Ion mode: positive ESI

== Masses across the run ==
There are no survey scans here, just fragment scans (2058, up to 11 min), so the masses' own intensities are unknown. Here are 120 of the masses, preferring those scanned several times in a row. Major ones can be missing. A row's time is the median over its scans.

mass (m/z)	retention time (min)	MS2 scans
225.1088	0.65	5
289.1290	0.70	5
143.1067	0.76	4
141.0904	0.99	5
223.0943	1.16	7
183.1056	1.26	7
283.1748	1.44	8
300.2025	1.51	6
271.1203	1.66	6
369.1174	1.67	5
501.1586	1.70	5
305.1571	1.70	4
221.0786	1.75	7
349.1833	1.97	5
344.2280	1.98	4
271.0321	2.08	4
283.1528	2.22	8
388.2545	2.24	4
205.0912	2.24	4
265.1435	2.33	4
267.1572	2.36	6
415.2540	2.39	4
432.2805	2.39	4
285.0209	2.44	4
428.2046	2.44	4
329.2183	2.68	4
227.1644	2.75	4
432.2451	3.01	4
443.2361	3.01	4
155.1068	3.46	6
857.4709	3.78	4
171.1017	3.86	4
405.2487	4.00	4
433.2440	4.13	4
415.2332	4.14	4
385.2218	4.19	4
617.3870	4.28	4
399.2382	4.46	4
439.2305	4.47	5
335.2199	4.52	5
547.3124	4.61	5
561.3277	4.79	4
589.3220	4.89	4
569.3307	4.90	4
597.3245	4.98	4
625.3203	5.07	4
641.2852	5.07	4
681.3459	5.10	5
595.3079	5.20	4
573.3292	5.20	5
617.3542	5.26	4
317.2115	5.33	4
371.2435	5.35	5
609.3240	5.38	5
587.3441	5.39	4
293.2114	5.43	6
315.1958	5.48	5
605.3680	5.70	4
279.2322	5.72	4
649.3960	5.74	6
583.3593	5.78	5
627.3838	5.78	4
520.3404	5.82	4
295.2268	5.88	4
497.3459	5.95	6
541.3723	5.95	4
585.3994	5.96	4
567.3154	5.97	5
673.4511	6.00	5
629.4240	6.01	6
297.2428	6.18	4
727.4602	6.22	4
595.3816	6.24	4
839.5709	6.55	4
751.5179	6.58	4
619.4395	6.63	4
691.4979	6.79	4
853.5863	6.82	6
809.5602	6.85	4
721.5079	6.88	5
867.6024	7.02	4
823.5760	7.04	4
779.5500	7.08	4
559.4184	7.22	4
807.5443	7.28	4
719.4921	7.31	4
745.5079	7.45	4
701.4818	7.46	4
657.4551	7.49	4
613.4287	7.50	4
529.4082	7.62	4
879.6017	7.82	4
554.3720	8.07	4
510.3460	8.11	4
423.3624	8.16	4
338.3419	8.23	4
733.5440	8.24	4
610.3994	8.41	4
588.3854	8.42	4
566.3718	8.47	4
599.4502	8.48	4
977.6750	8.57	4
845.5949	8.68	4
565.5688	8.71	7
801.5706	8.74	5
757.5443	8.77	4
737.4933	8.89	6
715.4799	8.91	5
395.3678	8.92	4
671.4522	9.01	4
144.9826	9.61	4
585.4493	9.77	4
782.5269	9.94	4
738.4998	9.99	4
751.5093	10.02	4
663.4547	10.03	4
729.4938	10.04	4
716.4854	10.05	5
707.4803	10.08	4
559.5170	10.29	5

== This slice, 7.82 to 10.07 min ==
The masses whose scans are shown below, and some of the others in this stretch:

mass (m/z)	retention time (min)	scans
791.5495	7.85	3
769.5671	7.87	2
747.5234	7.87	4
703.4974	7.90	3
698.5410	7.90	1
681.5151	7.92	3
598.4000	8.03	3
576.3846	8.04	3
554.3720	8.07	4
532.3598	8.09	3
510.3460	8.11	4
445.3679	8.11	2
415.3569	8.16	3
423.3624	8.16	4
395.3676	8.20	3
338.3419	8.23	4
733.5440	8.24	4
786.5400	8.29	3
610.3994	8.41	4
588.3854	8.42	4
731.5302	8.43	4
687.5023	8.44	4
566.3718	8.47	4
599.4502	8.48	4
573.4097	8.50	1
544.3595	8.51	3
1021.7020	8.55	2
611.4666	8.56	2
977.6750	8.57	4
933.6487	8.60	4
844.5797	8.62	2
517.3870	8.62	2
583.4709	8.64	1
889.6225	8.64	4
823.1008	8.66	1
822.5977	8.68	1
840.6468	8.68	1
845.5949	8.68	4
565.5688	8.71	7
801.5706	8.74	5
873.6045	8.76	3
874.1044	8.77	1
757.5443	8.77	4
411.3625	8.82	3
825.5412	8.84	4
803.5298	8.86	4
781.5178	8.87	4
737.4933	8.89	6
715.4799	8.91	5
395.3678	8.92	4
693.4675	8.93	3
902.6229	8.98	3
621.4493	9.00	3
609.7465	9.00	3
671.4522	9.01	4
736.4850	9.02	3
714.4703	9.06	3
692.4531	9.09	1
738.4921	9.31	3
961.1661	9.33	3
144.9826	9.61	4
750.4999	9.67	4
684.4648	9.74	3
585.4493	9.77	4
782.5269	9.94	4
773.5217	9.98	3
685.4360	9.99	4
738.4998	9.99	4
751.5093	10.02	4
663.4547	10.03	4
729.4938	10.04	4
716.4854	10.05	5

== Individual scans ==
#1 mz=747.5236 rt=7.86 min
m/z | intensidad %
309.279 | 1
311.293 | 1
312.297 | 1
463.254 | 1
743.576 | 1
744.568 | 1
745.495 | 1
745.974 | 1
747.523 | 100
Tentative composition C38H76NaO12+. A better scan would help confirm this.

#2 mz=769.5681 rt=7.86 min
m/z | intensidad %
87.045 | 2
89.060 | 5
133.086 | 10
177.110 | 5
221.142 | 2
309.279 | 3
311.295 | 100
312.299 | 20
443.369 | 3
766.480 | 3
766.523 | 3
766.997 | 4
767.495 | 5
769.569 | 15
Ion C40H81O13+, likely [M+H]+ of C40H80O13; structure open. A better scan would help confirm this.
Ranked candidates for C40H80O13 [M+H]+: CCCCCCCCCCCCCCCCCC(=O)OCCOCCOCCOCCOCCOCCOCCOCCOCCOCCOCCO, p=38%; other, p=62%
Peak formulas, by exact mass: 89.060 C4H9O2+; 133.086 C6H13O3+; 311.295 C20H39O2+; 769.569 C40H81O13+ precursor

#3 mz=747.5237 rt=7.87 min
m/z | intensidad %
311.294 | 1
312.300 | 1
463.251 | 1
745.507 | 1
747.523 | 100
Tentative composition C38H76NaO12+.
Peak formulas, by exact mass: 311.294 C20H39O2+; 463.251 C20H40NaO10+; 747.523 C38H76NaO12+ precursor

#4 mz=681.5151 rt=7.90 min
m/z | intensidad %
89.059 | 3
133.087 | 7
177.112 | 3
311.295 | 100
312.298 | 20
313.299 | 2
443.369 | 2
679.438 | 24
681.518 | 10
Ion C36H73O11+, likely [M+H]+ of C36H72O11; structure open. Class: Fatty Acyls.
Ranked candidates for C36H72O11 [M+H]+: CCCCCCCCCCCCCCCCCC(=O)OCCOCCOCCOCCOCCOCCOCCOCCOCCO, p=47%; other, p=53%
Peak formulas, by exact mass: 133.087 C6H13O3+; 311.295 C20H39O2+; 681.518 C36H73O11+ precursor

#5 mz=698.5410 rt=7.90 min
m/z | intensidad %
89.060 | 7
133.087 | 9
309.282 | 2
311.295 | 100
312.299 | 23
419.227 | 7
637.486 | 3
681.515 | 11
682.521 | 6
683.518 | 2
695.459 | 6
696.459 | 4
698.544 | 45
Comes out with scan 4, and together they fit one molecule, C36H72O11, as [M+H]+ there and [M+NH4]+ here. [M+NH4]+ of C36H72O11; a weak lead is CCCCCCCCCCCCCCCCCC(=O)OCCOCCOCCOCCOCCOCCOCCOCCOCCO or something close to it. Class: Fatty Acyls.
Peak formulas, by exact mass: 89.060 C4H9O2+; 311.295 C20H39O2+; 681.515 C36H73O11+ (loss of NH3); 698.544 C36H76NO11+ precursor

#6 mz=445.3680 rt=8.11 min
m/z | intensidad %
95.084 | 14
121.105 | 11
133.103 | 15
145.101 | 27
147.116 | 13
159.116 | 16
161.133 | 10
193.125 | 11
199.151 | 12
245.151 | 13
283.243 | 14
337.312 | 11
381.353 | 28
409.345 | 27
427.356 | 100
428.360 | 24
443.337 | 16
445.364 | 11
Ion formula C29H49O3+; adduct and structure open.
Peak formulas, by exact mass: 145.101 C11H13+; 147.116 C11H15+; 159.116 C12H15+; 409.345 C29H45O+ (loss of 2 H2O); 427.356 C29H47O2+ (loss of H2O); 445.364 C29H49O3+ precursor

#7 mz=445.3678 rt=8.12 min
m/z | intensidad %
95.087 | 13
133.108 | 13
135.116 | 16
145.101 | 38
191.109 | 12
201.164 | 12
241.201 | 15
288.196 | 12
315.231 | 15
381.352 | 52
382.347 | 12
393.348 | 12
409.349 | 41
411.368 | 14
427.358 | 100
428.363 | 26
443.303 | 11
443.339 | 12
Ion formula C29H49O3+; adduct and structure open.
Ranked candidates for C29H48O3 [M+H]+: 23-methylergosta-7, 22-diene-3beta, 5alpha, 6beta-triol, CC(=CC(C)C1CCC2C3=CC(O)C4(O)CC(O)CCC4(C)C3CCC21C)C(C)C(C)C, p=13%; CCC(CCC(C)C1CCC2C3=C(CCC21C)C1(C)CCC(O)CC12OC2C3O)C(C)C, p=9%; 24-ethylcholesta-7,22E-diene-3beta,5alpha,6beta-triol, CCC(C=CC(C)C1CCC2C3=CC(O)C4(O)CC(O)CCC4(C)C3CCC21C)C(C)C, p=7%; other, p=71%
Peak formulas, by exact mass: 135.116 C10H15+; 145.101 C11H13+; 201.164 C15H21+; 315.231 C21H31O2+; 381.352 C28H45+ (loss of CH2O2 + H2O); 427.358 C29H47O2+ (loss of H2O)

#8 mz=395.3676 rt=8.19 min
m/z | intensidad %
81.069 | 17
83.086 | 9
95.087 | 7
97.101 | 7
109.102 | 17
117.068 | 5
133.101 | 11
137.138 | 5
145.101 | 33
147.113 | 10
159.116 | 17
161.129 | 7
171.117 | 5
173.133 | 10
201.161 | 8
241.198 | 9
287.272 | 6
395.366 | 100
Ion formula C29H47+; adduct and structure open. Class: Steroids and steroid derivatives.
Peak formulas, by exact mass: 81.069 C6H9+; 83.086 C6H11+; 97.101 C7H13+; 133.101 C10H13+; 145.101 C11H13+; 159.116 C12H15+; 171.117 C13H15+; 173.133 C13H17+; 287.272 C21H35+

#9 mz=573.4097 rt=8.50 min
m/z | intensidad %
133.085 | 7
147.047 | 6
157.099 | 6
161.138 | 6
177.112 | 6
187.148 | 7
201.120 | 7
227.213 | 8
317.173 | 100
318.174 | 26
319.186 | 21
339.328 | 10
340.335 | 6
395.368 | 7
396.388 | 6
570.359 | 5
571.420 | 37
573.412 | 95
Tentative composition C33H58NaO6+. A better scan would help confirm this.
Peak formulas, by exact mass: 187.148 C14H19+; 317.173 C17H26NaO4+; 395.368 C29H47+; 573.412 C33H58NaO6+ precursor

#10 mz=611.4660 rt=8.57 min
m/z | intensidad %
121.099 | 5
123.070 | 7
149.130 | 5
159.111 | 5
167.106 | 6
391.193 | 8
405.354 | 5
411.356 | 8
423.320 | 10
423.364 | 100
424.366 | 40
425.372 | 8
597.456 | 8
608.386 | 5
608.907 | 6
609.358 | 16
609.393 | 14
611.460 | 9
Tentative composition C39H63O5+. A better scan would help confirm this.

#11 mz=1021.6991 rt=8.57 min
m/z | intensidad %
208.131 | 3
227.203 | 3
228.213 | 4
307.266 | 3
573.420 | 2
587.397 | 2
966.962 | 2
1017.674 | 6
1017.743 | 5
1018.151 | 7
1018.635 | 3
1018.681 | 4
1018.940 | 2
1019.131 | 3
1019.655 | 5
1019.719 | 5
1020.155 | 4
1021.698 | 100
Formula: undetermined. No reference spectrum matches.

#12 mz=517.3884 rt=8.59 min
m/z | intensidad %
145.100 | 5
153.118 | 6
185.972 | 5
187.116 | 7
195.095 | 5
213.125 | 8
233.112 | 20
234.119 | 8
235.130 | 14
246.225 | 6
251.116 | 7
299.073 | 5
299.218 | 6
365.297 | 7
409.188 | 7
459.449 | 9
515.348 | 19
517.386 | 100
Tentative composition C32H53O5+. A better scan would help confirm this.

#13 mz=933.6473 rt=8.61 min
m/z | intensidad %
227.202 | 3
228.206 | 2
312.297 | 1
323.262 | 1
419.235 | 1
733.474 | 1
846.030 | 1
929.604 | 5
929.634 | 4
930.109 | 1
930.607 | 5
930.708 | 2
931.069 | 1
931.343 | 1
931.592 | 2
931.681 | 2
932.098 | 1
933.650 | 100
Tentative composition C48H94NaO15+. Another ion of the same compound would help confirm this.

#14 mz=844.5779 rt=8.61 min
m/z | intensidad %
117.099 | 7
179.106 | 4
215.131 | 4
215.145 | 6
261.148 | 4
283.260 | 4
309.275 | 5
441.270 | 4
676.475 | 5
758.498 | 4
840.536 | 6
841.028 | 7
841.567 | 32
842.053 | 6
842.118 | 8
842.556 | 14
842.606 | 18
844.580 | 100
Tentative composition C47H84NNaO8P+. Another ion of the same compound would help confirm this.

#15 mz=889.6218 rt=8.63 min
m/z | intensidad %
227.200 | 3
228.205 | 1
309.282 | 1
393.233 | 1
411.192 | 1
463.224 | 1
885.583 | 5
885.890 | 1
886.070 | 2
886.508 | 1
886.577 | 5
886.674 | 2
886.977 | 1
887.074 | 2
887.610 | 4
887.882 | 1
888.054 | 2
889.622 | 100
Tentative composition C46H90NaO14+. A better scan would help confirm this.

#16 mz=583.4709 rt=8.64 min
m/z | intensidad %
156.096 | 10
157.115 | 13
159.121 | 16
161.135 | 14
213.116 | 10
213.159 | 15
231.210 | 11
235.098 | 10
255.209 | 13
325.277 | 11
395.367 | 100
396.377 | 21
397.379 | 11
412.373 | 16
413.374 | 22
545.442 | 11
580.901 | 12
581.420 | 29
Tentative composition C38H63O4+. A better scan would help confirm this.

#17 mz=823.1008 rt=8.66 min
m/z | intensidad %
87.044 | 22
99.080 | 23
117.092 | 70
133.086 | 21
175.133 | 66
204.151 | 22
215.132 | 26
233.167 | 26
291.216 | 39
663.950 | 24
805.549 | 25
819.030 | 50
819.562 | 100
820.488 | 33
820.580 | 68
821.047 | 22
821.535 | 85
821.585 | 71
Small ions: 133.086 C6H13O3+, 117.092 C6H13O2+, 99.080 C6H11O+, 87.044 C4H7O2+. Formula: undetermined. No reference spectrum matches.

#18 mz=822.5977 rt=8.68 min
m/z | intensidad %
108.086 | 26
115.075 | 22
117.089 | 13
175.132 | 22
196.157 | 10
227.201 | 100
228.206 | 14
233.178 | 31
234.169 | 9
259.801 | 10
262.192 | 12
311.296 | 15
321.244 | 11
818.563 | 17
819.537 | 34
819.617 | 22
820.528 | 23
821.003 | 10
Tentative composition C47H85NO8P+.
Peak formulas, by exact mass: 115.075 C6H11O2+; 175.132 C9H19O3+; 227.201 C14H27O2+; 233.178 C15H23NO+•; 234.169 C11H24NO4+; 321.244 C23H31N+•

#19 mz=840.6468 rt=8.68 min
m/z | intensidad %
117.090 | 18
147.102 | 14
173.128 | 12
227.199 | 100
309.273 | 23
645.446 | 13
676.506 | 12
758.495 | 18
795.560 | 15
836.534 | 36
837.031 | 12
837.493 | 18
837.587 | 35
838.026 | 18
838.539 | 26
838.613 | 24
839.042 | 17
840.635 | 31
Tentative composition C48H91NO8P+.

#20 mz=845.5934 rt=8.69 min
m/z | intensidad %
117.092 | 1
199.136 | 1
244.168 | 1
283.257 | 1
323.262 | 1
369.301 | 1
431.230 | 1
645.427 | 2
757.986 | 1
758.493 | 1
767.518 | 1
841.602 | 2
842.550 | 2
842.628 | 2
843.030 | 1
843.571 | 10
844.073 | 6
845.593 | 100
Tentative composition C44H86NaO13+. A better scan would help confirm this.

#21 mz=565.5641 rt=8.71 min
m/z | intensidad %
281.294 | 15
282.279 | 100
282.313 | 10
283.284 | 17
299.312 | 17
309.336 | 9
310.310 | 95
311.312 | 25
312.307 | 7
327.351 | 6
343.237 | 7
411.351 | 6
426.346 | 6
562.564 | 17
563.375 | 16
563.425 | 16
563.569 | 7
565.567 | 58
[M+H]+ of C36H72N2O2; a weak lead is N-[2-(hexadecanoylamino)ethyl]octadecanamide, CCCCCCCCCCCCCCCCCC(=O)NCCNC(=O)CCCCCCCCCCCCCCC or something close to it. A better scan would help confirm this.
Peak formulas, by exact mass: 281.294 C18H37N2+; 282.279 C18H36NO+; 310.310 C20H40NO+; 565.567 C36H73N2O2+ precursor

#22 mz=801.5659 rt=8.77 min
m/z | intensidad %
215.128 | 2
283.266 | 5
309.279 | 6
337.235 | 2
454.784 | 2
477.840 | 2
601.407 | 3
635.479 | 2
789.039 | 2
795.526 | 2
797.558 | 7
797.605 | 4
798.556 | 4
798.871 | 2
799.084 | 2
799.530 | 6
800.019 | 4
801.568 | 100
Tentative composition C42H82NaO12+. A better scan would help confirm this.

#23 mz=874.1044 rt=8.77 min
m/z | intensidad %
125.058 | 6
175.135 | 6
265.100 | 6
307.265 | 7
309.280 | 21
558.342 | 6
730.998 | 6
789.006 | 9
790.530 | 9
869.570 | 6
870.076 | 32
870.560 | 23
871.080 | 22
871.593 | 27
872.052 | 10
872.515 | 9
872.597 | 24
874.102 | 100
Formula: undetermined. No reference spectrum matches.

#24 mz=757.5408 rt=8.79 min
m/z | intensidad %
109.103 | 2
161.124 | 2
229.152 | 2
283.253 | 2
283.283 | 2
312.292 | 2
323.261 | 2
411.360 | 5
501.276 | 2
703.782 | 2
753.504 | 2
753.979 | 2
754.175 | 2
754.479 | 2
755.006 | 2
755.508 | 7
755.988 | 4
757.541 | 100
Tentative composition C40H78NaO11+. Another ion of the same compound would help confirm this.

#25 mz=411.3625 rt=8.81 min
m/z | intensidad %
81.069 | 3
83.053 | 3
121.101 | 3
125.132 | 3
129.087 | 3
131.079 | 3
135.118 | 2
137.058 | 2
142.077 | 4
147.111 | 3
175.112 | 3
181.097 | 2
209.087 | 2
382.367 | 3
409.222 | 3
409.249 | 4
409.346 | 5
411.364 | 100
Tentative composition C29H47O+. A better scan would help confirm this.

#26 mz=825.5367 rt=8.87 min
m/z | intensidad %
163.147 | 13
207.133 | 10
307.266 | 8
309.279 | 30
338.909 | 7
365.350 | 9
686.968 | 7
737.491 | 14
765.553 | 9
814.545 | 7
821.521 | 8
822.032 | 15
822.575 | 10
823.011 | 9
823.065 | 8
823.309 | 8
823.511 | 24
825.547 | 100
Formula: undetermined. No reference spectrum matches.

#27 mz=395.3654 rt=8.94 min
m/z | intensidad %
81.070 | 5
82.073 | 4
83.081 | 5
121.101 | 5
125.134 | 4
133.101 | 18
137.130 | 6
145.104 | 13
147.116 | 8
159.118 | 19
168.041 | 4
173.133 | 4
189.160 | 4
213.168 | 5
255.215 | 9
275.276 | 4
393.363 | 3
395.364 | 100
Tentative composition C29H47+. A better scan would help confirm this.

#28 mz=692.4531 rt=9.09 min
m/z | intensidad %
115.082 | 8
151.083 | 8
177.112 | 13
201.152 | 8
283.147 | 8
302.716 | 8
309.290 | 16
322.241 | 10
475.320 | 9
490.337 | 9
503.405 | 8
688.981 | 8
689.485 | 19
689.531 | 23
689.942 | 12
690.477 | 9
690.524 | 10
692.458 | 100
Precursor ion composition C35H67NO10P+; no structure assigned.
Peak formulas, by exact mass: 201.152 C14H19N+•; 283.147 C22H19+; 475.320 C25H48O6P+

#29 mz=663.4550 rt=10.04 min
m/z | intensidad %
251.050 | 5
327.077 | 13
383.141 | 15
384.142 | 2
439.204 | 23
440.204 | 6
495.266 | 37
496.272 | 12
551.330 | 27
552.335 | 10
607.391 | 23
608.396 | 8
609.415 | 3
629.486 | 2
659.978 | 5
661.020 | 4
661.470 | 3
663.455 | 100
C42H63O4P, [M+H]+: Tris(2,4-di-tert-butylphenyl)phosphate or an isomer (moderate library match). O=P(Oc1ccc(C(C)(C)C)cc1C(C)(C)C)(Oc1ccc(C(C)(C)C)cc1C(C)(C)C)Oc1ccc(C(C)(C)C)cc1C(C)(C)C. Class: Organic phosphoric acids and derivatives.
Peak formulas, by exact mass: 327.077 C18H16O4P+; 383.141 C22H24O4P+; 439.204 C26H32O4P+; 495.266 C30H40O4P+; 551.330 C34H48O4P+; 607.391 C38H56O4P+ (loss of C4H8); 663.455 C42H64O4P+ precursor

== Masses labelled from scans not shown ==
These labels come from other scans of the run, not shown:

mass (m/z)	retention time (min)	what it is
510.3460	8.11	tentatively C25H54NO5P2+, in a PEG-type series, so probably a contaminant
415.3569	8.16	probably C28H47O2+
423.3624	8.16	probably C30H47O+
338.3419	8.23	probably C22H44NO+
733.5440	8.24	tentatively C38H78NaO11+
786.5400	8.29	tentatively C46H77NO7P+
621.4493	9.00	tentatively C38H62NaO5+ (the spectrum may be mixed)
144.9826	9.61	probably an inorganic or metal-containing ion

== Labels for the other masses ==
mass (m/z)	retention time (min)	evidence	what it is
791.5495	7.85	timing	probably [M+Na]+ of the molecule that gives 769.5671 (C40H80O13)
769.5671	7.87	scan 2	probably C40H80O13 [M+H]+
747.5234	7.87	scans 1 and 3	tentatively C38H76NaO12+
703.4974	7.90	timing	probably [M+Na]+ of the molecule that gives 698.5410 (C36H72O11), usually a lab contaminant
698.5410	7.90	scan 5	tentatively CCCCCCCCCCCCCCCCCC(=O)OCCOCCOCCOCCOCCOCCOCCOCCOCCO or an isomer, C36H72O11 [M+NH4]+, usually a lab contaminant
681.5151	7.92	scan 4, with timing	probably [M+H]+ of the molecule that gives 698.5410 (C36H72O11), usually a lab contaminant
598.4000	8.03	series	likely a PEG-type polymer or detergent, in a series with steps of C2H4O
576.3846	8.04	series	likely a PEG-type polymer or detergent, in a series with steps of C2H4O
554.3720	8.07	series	likely a PEG-type polymer or detergent, in a series with steps of C2H4O
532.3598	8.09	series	likely a PEG-type polymer or detergent, in a series with steps of C2H4O
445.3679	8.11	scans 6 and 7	C29H49O3+
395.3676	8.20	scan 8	C29H47+
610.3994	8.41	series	likely a PEG-type polymer or detergent, in a series with steps of C2H4O
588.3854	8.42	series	likely a PEG-type polymer or detergent, in a series with steps of C2H4O
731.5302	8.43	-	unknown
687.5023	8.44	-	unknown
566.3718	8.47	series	likely a PEG-type polymer or detergent, in a series with steps of C2H4O
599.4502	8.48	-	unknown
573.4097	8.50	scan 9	tentatively C33H58NaO6+
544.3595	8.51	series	likely a PEG-type polymer or detergent, in a series with steps of C2H4O
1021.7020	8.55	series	likely a PEG-type polymer or detergent, in a series with steps of C2H4O
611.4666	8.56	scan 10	tentatively C39H63O5+
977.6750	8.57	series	likely a PEG-type polymer or detergent, in a series with steps of C2H4O
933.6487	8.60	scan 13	tentatively C48H94NaO15+, in a PEG-type series, so probably a contaminant
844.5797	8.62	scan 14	tentatively C47H84NNaO8P+
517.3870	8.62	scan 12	tentatively C32H53O5+
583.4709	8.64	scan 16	tentatively C38H63O4+
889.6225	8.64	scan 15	tentatively C46H90NaO14+, in a PEG-type series, so probably a contaminant
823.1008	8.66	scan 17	unknown
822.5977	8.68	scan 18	tentatively C47H85NO8P+
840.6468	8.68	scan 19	tentatively C48H91NO8P+
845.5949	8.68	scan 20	tentatively C44H86NaO13+, in a PEG-type series, so probably a contaminant
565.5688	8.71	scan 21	tentatively N-[2-(hexadecanoylamino)ethyl]octadecanamide or an isomer, C36H72N2O2 [M+H]+, usually a lab contaminant
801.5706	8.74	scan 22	tentatively C42H82NaO12+, in a PEG-type series, so probably a contaminant
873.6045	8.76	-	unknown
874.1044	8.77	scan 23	unknown
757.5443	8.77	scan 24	tentatively C40H78NaO11+, in a PEG-type series, so probably a contaminant
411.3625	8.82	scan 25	tentatively C29H47O+
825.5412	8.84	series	likely a PEG-type polymer or detergent, in a series with steps of C2H4O
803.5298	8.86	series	likely a PEG-type polymer or detergent, in a series with steps of C2H4O
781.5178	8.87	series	likely a PEG-type polymer or detergent, in a series with steps of C2H4O
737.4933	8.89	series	likely a PEG-type polymer or detergent, in a series with steps of C2H4O
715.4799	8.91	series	likely a PEG-type polymer or detergent, in a series with steps of C2H4O
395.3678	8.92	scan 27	tentatively C29H47+
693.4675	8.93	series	likely a PEG-type polymer or detergent, in a series with steps of C2H4O
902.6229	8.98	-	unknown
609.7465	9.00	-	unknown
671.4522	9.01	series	likely a PEG-type polymer or detergent, in a series with steps of C2H4O
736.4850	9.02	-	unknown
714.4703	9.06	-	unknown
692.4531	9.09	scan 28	C35H67NO10P+
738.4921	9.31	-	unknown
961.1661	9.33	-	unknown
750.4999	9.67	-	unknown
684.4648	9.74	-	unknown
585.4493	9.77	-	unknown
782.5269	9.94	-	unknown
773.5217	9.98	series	likely a PEG-type polymer or detergent, in a series with steps of C2H4O
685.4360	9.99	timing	probably [M+Na]+ of the molecule that gives 663.4547 (tentatively Tris(2,4-di-tert-butylphenyl)phosphate or an isomer), usually a lab contaminant
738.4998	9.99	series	likely a PEG-type polymer or detergent, in a series with steps of C2H4O
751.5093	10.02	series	likely a PEG-type polymer or detergent, in a series with steps of C2H4O
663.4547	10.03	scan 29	tentatively Tris(2,4-di-tert-butylphenyl)phosphate or an isomer, C42H63O4P [M+H]+, usually a lab contaminant
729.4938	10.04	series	likely a PEG-type polymer or detergent, in a series with steps of C2H4O
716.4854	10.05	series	likely a PEG-type polymer or detergent, in a series with steps of C2H4O

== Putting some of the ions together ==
- At 7.87 min, 2 masses probably come from one molecule, C40H80O13: 769.5671 [M+H]+ and 791.5495 [M+Na]+.
- At 7.90 min, 3 masses probably come from one molecule, tentatively CCCCCCCCCCCCCCCCCC(=O)OCCOCCOCCOCCOCCOCCOCCOCCOCCO or an isomer (C36H72O11), usually a lab contaminant: 698.5410 [M+NH4]+, 681.5151 [M+H]+ and 703.4974 [M+Na]+.
- At 10.03 min, 2 masses probably come from one molecule, tentatively Tris(2,4-di-tert-butylphenyl)phosphate or an isomer (C42H63O4P), usually a lab contaminant: 663.4547 [M+H]+ and 685.4360 [M+Na]+.